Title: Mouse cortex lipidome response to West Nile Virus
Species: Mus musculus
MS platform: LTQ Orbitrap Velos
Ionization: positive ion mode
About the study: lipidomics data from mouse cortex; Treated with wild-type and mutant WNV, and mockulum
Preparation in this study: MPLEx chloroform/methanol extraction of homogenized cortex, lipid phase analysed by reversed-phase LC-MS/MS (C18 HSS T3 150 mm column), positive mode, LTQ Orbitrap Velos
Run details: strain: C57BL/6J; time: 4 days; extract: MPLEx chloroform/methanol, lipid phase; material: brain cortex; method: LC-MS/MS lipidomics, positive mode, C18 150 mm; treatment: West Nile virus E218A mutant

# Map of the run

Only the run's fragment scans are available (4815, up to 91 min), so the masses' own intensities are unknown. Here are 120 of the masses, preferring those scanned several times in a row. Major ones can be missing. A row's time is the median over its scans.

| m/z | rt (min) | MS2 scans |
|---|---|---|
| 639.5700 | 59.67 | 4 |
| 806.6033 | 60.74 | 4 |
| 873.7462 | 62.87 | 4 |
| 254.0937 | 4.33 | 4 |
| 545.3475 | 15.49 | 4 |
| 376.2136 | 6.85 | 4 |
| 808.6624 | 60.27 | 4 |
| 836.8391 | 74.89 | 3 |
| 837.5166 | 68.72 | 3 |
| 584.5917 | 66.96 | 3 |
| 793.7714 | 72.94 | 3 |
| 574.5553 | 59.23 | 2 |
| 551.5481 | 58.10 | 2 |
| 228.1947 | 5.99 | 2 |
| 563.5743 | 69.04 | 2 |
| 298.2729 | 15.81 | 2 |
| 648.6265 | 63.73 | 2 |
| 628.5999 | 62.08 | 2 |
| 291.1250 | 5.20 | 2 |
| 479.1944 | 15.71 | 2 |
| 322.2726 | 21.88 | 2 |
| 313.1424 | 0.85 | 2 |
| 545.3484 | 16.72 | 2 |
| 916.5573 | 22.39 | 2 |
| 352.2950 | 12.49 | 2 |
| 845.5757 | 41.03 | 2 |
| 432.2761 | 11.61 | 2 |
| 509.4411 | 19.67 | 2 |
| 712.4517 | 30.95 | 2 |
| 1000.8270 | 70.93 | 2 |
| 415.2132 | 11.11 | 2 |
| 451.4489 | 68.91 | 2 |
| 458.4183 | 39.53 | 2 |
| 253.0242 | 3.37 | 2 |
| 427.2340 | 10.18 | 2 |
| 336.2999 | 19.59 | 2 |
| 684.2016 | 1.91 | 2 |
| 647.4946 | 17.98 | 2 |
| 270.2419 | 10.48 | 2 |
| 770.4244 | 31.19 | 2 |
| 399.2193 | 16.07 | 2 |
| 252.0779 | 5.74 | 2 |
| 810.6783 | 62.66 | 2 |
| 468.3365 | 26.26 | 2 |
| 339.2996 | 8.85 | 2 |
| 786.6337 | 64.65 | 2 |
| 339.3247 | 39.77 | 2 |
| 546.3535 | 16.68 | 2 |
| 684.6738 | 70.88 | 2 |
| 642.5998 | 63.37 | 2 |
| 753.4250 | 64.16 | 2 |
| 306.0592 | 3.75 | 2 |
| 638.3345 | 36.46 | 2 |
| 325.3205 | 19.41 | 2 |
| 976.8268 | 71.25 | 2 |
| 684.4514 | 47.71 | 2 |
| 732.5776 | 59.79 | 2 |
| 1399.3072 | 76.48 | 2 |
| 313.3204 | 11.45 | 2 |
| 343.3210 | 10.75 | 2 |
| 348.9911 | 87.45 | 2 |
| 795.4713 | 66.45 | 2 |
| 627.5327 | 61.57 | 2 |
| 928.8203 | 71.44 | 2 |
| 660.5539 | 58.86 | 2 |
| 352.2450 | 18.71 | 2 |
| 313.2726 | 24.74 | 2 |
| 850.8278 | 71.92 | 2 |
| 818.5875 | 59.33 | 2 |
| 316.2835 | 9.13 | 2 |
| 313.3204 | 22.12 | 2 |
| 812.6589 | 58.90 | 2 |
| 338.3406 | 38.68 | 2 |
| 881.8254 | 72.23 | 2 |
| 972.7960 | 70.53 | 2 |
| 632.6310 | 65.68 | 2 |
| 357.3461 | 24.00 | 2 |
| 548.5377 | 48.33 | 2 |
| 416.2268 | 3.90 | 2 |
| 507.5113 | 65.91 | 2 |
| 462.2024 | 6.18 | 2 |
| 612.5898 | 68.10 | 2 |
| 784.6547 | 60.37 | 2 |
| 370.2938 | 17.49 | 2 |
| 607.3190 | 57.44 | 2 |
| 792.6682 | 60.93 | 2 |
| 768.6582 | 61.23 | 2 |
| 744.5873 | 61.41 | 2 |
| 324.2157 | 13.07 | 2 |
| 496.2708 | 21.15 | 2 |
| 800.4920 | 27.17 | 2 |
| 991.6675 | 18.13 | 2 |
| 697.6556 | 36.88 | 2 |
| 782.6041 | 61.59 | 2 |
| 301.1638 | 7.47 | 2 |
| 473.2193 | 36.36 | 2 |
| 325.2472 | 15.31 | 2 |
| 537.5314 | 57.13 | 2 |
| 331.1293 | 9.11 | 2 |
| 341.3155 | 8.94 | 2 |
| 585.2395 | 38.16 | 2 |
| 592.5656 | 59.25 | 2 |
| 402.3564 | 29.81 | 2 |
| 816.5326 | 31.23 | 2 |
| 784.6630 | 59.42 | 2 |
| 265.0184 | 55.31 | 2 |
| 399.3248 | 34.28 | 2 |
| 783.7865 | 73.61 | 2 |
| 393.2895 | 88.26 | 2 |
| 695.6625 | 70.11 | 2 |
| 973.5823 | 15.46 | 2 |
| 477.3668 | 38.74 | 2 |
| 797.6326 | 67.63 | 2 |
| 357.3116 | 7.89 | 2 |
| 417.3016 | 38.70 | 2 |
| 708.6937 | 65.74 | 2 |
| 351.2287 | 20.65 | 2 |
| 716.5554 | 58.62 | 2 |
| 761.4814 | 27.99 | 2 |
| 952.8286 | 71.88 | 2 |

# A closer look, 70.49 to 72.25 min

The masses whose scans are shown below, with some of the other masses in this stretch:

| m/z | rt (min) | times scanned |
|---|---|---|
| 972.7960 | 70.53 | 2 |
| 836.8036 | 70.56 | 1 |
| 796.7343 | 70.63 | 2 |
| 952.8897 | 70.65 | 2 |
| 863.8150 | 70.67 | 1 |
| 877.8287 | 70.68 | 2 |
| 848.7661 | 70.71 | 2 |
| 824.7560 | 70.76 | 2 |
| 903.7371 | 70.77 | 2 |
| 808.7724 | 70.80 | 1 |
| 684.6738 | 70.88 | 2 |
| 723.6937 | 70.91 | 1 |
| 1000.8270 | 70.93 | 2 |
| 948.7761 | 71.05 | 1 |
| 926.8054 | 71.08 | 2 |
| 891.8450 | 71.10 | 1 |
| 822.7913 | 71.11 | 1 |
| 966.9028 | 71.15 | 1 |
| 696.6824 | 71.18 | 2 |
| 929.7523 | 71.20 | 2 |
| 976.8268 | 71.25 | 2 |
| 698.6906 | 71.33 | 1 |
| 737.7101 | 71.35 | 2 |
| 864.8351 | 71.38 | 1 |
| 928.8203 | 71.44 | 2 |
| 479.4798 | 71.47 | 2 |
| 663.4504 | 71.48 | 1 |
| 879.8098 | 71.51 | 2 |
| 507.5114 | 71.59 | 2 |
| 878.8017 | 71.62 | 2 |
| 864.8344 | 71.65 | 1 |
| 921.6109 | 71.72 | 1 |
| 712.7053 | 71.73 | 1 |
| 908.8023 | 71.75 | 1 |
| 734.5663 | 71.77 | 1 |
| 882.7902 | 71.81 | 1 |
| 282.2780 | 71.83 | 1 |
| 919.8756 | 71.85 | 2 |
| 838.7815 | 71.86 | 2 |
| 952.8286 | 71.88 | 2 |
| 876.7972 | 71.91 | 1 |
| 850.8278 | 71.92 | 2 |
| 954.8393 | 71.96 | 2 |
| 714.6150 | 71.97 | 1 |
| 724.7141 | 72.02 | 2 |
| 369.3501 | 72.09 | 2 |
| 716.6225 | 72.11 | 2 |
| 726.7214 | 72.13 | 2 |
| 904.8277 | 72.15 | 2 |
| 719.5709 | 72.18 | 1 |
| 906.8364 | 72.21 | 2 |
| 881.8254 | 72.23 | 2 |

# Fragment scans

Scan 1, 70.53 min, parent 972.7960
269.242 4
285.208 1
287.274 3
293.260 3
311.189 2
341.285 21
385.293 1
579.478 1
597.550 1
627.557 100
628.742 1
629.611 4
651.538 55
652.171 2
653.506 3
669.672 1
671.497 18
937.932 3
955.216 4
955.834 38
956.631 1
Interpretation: Tentative composition C63H106NO6+. This scan alone may not settle the call. Confidence 0.81.
Peak assignments: 651.538 = C46H69NO+•; 627.557 = C38H75O6+

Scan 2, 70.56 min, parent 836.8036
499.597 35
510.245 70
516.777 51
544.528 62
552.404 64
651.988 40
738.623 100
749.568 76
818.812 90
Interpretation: Tentative composition C53H106NO5+.

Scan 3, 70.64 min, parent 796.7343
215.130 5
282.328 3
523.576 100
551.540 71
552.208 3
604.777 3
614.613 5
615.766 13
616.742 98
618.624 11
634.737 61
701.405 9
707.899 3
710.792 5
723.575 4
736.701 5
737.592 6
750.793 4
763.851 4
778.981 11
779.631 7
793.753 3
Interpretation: Tentative composition C49H98NO6+.

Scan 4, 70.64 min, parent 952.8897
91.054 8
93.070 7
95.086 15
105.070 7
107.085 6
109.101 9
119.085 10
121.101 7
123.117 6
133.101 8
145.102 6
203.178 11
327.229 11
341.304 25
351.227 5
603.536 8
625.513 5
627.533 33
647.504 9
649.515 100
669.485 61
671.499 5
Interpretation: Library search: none. No confident formula. Fragments with one fitting formula: 145.102 C11H13+, 133.101 C10H13+, 123.117 C9H15+, 121.101 C9H13+, 119.085 C9H11+, 109.101 C8H13+, 107.085 C8H11+, 105.070 C8H9+, 95.086 C7H11+, 93.070 C7H9+, 91.054 C7H7+.

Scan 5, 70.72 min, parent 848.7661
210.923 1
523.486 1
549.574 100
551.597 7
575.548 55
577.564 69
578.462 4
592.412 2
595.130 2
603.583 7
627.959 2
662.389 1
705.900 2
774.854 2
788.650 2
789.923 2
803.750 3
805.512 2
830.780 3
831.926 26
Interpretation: The ion is C53H102NO6+. This scan alone may not settle the call.

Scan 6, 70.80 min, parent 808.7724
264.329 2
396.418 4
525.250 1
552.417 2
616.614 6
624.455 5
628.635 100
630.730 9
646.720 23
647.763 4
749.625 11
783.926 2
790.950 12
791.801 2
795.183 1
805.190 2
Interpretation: Tentative composition C51H102NO5+.

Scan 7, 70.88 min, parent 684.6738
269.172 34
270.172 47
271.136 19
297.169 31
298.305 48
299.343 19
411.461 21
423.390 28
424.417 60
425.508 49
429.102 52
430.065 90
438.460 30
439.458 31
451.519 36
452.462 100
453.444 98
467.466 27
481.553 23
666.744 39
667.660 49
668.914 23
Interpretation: Likely siloxane background ion. This scan alone may not settle the call. Confidence 0.93.

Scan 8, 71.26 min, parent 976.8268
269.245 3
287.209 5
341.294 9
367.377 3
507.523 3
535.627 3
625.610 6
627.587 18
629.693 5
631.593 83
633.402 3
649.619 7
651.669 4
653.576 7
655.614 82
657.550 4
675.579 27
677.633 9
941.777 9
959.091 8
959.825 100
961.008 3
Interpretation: Tentative composition C63H110NO6+. Confidence 0.74.
Peak assignments: 959.825 = C63H109NO5+•; 675.579 = C42H77NO5+•; 655.614 = C48H79+; 629.693 = C45H89+; 627.587 = C46H75+; 625.610 = C40H81O4+

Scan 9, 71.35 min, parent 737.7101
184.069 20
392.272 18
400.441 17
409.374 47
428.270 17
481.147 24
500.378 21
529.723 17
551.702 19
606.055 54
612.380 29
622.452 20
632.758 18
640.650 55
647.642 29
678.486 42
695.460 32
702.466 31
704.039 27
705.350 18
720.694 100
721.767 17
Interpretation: Tentative composition C46H93N2O4+. This ion alone may not settle the call.

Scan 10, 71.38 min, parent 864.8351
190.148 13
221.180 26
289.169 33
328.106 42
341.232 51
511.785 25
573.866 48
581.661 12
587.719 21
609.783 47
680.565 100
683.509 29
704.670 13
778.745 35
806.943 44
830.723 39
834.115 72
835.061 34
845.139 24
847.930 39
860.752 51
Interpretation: Tentative composition C55H110NO5+. This scan alone may not settle the call.

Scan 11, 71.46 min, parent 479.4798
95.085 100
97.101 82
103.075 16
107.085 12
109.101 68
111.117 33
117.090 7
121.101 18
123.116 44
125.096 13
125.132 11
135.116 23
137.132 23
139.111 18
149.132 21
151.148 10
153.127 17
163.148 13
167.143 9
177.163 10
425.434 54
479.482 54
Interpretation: Tentative composition C32H63O2+. Confidence 0.58.
Peak assignments: 479.482 = C32H63O2+ (precursor); 425.434 = C28H57O2+ (loss of C4H6); 177.163 = C13H21+; 167.143 = C11H19O+; 163.148 = C12H19+; 153.127 = C10H17O+; 151.148 = C11H19+; 149.132 = C11H17+; 139.111 = C9H15O+; 137.132 = C10H17+; 135.116 = C10H15+; 125.132 = C9H17+; 125.096 = C8H13O+; 123.116 = C9H15+; 121.101 = C9H13+; 117.090 = C6H13O2+; 111.117 = C8H15+; 109.101 = C8H13+; 107.085 = C8H11+; 103.075 = C5H11O2+; 97.101 = C7H13+; 95.085 = C7H11+

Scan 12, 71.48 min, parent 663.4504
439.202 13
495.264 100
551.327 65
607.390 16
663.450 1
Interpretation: Likely Tris(2,4-di-tert-butylphenyl)phosphate, CC(C)(C)c1ccc(OP(=O)(Oc2ccc(C(C)(C)C)cc2C(C)(C)C)Oc2ccc(C(C)(C)C)cc2C(C)(C)C)c(C(C)(C)C)c1 (C42H63O4P, [M+H]+). Confidence 0.80.
Peak assignments: 663.450 = C42H64O4P+ (precursor); 607.390 = C38H56O4P+ (loss of C4H8); 551.327 = C34H48O4P+ (loss of C8H16); 495.264 = C30H40O4P+ (loss of C12H24); 439.202 = C26H32O4P+
Chance of each structure for C42H63O4P [M+H]+: 0.80 Tris(2,4-di-tert-butylphenyl)phosphate, CC(C)(C)c1ccc(OP(=O)(Oc2ccc(C(C)(C)C)cc2C(C)(C)C)Oc2ccc(C(C)(C)C)cc2C(C)(C)C)c(C(C)(C)C)c1; 0.04 tris(3,5-ditert-butylphenyl) phosphate, CC(C)(C)c1cc(OP(=O)(Oc2cc(C(C)(C)C)cc(C(C)(C)C)c2)Oc2cc(C(C)(C)C)cc(C(C)(C)C)c2)cc(C(C)(C)C)c1; 0.16 something else

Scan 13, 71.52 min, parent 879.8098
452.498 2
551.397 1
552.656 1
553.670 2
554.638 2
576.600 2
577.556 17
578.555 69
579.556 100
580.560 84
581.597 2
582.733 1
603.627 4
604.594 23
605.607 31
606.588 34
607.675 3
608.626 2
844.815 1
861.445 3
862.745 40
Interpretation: Tentative composition C54H107N2O6+. This scan alone may not settle the call.

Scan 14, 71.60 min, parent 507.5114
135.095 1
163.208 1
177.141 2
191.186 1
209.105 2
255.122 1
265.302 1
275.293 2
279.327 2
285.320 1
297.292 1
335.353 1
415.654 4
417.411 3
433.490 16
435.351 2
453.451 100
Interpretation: Tentative composition C34H67O2+. This scan alone may not settle the call. Some main peaks are unassigned, so the spectrum may be mixed.

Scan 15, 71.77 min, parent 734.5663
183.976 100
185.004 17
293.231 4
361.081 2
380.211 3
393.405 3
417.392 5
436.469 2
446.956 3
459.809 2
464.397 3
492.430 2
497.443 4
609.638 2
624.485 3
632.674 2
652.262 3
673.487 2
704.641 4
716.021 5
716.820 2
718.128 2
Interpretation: Tentative composition C40H81NO8P+. Confidence 0.90.
Peak assignments: 417.392 = C25H53O4+

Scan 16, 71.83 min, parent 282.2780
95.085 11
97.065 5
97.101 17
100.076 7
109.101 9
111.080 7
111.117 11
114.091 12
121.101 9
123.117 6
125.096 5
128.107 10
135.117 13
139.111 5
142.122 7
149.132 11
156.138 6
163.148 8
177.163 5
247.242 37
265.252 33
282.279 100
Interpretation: A weak lead: FA 18:1 amide, C18H35NO, [M+H]+. Confidence 0.50.
Peak assignments: 282.279 = C18H36NO+ (precursor); 265.252 = C18H33O+ (loss of NH3); 247.242 = C18H31+ (loss of H2O + NH3); 156.138 = C9H18NO+ (loss of C9H18); 149.132 = C11H17+; 142.122 = C8H16NO+ (loss of C10H20); 139.111 = C9H15O+ (loss of C9H21N); 135.117 = C10H15+; 128.107 = C7H14NO+ (loss of C11H22); 125.096 = C8H13O+ (loss of C10H23N); 123.117 = C9H15+ (loss of C9H21NO); 121.101 = C9H13+; 114.091 = C6H12NO+ (loss of C12H24); 111.117 = C8H15+ (loss of C10H21NO); 111.080 = C7H11O+ (loss of C11H25N); 109.101 = C8H13+ (loss of C10H23NO); 100.076 = C5H10NO+ (loss of C13H26); 97.101 = C7H13+ (loss of C11H23NO); 97.065 = C6H9O+ (loss of C12H27N); 95.085 = C7H11+ (loss of C11H25NO)

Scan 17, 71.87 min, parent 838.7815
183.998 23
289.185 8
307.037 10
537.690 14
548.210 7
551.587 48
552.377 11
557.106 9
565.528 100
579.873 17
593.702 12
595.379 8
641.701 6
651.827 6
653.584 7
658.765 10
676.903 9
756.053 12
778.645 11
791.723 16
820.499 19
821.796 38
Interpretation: Tentative composition C52H104NO6+.

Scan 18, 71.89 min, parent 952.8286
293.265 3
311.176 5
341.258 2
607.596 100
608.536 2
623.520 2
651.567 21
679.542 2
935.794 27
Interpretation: Tentative composition C61H110NO6+. Some main peaks are unassigned, so the spectrum may be mixed.

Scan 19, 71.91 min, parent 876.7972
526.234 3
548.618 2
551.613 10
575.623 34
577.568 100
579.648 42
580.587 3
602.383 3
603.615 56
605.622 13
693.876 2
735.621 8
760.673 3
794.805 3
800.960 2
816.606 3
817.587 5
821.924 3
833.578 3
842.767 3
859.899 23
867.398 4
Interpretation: Tentative composition C55H106NO6+.

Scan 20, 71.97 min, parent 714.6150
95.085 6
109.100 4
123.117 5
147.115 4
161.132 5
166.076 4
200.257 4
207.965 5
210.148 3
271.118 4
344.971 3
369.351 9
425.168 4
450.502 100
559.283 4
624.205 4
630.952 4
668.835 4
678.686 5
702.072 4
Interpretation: Tentative composition C49H80NO2+. This scan alone may not settle the call. Confidence 0.70.
Peak assignments: 450.502 = C31H64N+; 369.351 = C27H45+; 161.132 = C12H17+; 123.117 = C9H15+; 109.100 = C8H13+; 95.085 = C7H11+

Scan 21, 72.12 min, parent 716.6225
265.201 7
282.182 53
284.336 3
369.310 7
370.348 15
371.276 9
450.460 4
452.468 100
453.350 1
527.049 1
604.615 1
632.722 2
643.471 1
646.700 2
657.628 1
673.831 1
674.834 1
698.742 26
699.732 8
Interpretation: Tentative composition C49H80NO2+. The selected precursor is its M+2 isotope peak.

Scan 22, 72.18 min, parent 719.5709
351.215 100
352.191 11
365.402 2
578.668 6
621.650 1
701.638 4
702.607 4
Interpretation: Tentative composition C49H76NaO2+. This ion alone may not settle the call. Some main peaks are unassigned, so the spectrum may be mixed.

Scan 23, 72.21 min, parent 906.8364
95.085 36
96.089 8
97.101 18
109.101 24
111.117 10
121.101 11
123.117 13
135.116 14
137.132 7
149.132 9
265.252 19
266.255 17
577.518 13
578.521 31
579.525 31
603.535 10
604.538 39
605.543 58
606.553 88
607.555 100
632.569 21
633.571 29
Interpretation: Tentative composition C57H110NO6+. The selected precursor is its M+2 isotope peak. Confidence 0.60.

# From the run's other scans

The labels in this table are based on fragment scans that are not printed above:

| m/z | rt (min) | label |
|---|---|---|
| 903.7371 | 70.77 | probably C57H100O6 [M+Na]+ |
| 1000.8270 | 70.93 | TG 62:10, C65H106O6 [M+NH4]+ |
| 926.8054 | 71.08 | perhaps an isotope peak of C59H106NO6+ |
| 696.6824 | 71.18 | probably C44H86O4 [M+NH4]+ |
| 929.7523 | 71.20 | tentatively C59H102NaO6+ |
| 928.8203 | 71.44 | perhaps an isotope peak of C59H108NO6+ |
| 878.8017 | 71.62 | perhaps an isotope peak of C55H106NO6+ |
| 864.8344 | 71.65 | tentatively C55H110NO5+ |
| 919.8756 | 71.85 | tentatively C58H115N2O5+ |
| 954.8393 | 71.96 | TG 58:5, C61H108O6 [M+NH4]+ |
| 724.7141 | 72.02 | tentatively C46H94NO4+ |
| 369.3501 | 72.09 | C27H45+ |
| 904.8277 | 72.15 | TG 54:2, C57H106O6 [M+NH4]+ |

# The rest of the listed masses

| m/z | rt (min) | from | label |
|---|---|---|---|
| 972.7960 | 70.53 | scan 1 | tentatively C63H106NO6+ |
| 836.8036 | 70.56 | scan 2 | tentatively C53H106NO5+ |
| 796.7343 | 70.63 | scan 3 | tentatively C49H98NO6+ |
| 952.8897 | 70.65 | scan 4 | unknown |
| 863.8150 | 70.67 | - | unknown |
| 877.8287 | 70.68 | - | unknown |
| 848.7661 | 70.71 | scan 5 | probably C53H102NO6+ |
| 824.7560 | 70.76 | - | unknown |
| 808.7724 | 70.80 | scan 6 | tentatively C51H102NO5+ |
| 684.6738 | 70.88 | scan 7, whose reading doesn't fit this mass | unknown |
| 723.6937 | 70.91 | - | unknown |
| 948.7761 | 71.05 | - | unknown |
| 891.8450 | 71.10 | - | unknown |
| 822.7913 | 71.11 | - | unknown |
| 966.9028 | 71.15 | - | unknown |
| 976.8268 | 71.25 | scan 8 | tentatively C63H110NO6+ |
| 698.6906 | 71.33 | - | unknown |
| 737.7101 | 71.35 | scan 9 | tentatively C46H93N2O4+ |
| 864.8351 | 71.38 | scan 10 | tentatively C55H110NO5+ |
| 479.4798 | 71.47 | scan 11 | tentatively C32H63O2+ |
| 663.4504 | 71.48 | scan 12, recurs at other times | likely Tris(2,4-di-tert-butylphenyl)phosphate, C42H63O4P [M+H]+, usually a lab contaminant (perhaps background, or a peak's tail) |
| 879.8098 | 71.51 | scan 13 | tentatively C54H107N2O6+ |
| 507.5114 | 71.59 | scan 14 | tentatively C34H67O2+ (the spectrum may be mixed) |
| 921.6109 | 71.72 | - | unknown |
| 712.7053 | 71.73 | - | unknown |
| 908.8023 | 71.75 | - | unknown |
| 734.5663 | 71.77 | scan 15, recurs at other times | tentatively C40H81NO8P+ (perhaps background, or a peak's tail) |
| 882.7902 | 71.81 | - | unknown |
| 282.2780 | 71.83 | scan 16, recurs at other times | tentatively FA 18:1 amide, C18H35NO [M+H]+, usually a lab contaminant (perhaps background, or a peak's tail) |
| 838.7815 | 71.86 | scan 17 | tentatively C52H104NO6+ |
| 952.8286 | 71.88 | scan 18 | tentatively C61H110NO6+ (the spectrum may be mixed) |
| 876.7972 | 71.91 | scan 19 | tentatively C55H106NO6+ |
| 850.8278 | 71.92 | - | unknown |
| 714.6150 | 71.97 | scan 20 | tentatively C49H80NO2+ |
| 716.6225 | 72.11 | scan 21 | perhaps an isotope peak of C49H80NO2+ |
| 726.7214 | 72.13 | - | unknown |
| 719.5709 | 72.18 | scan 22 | tentatively C49H76NaO2+ (the spectrum may be mixed) |
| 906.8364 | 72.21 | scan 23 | perhaps an isotope peak of C57H110NO6+ |
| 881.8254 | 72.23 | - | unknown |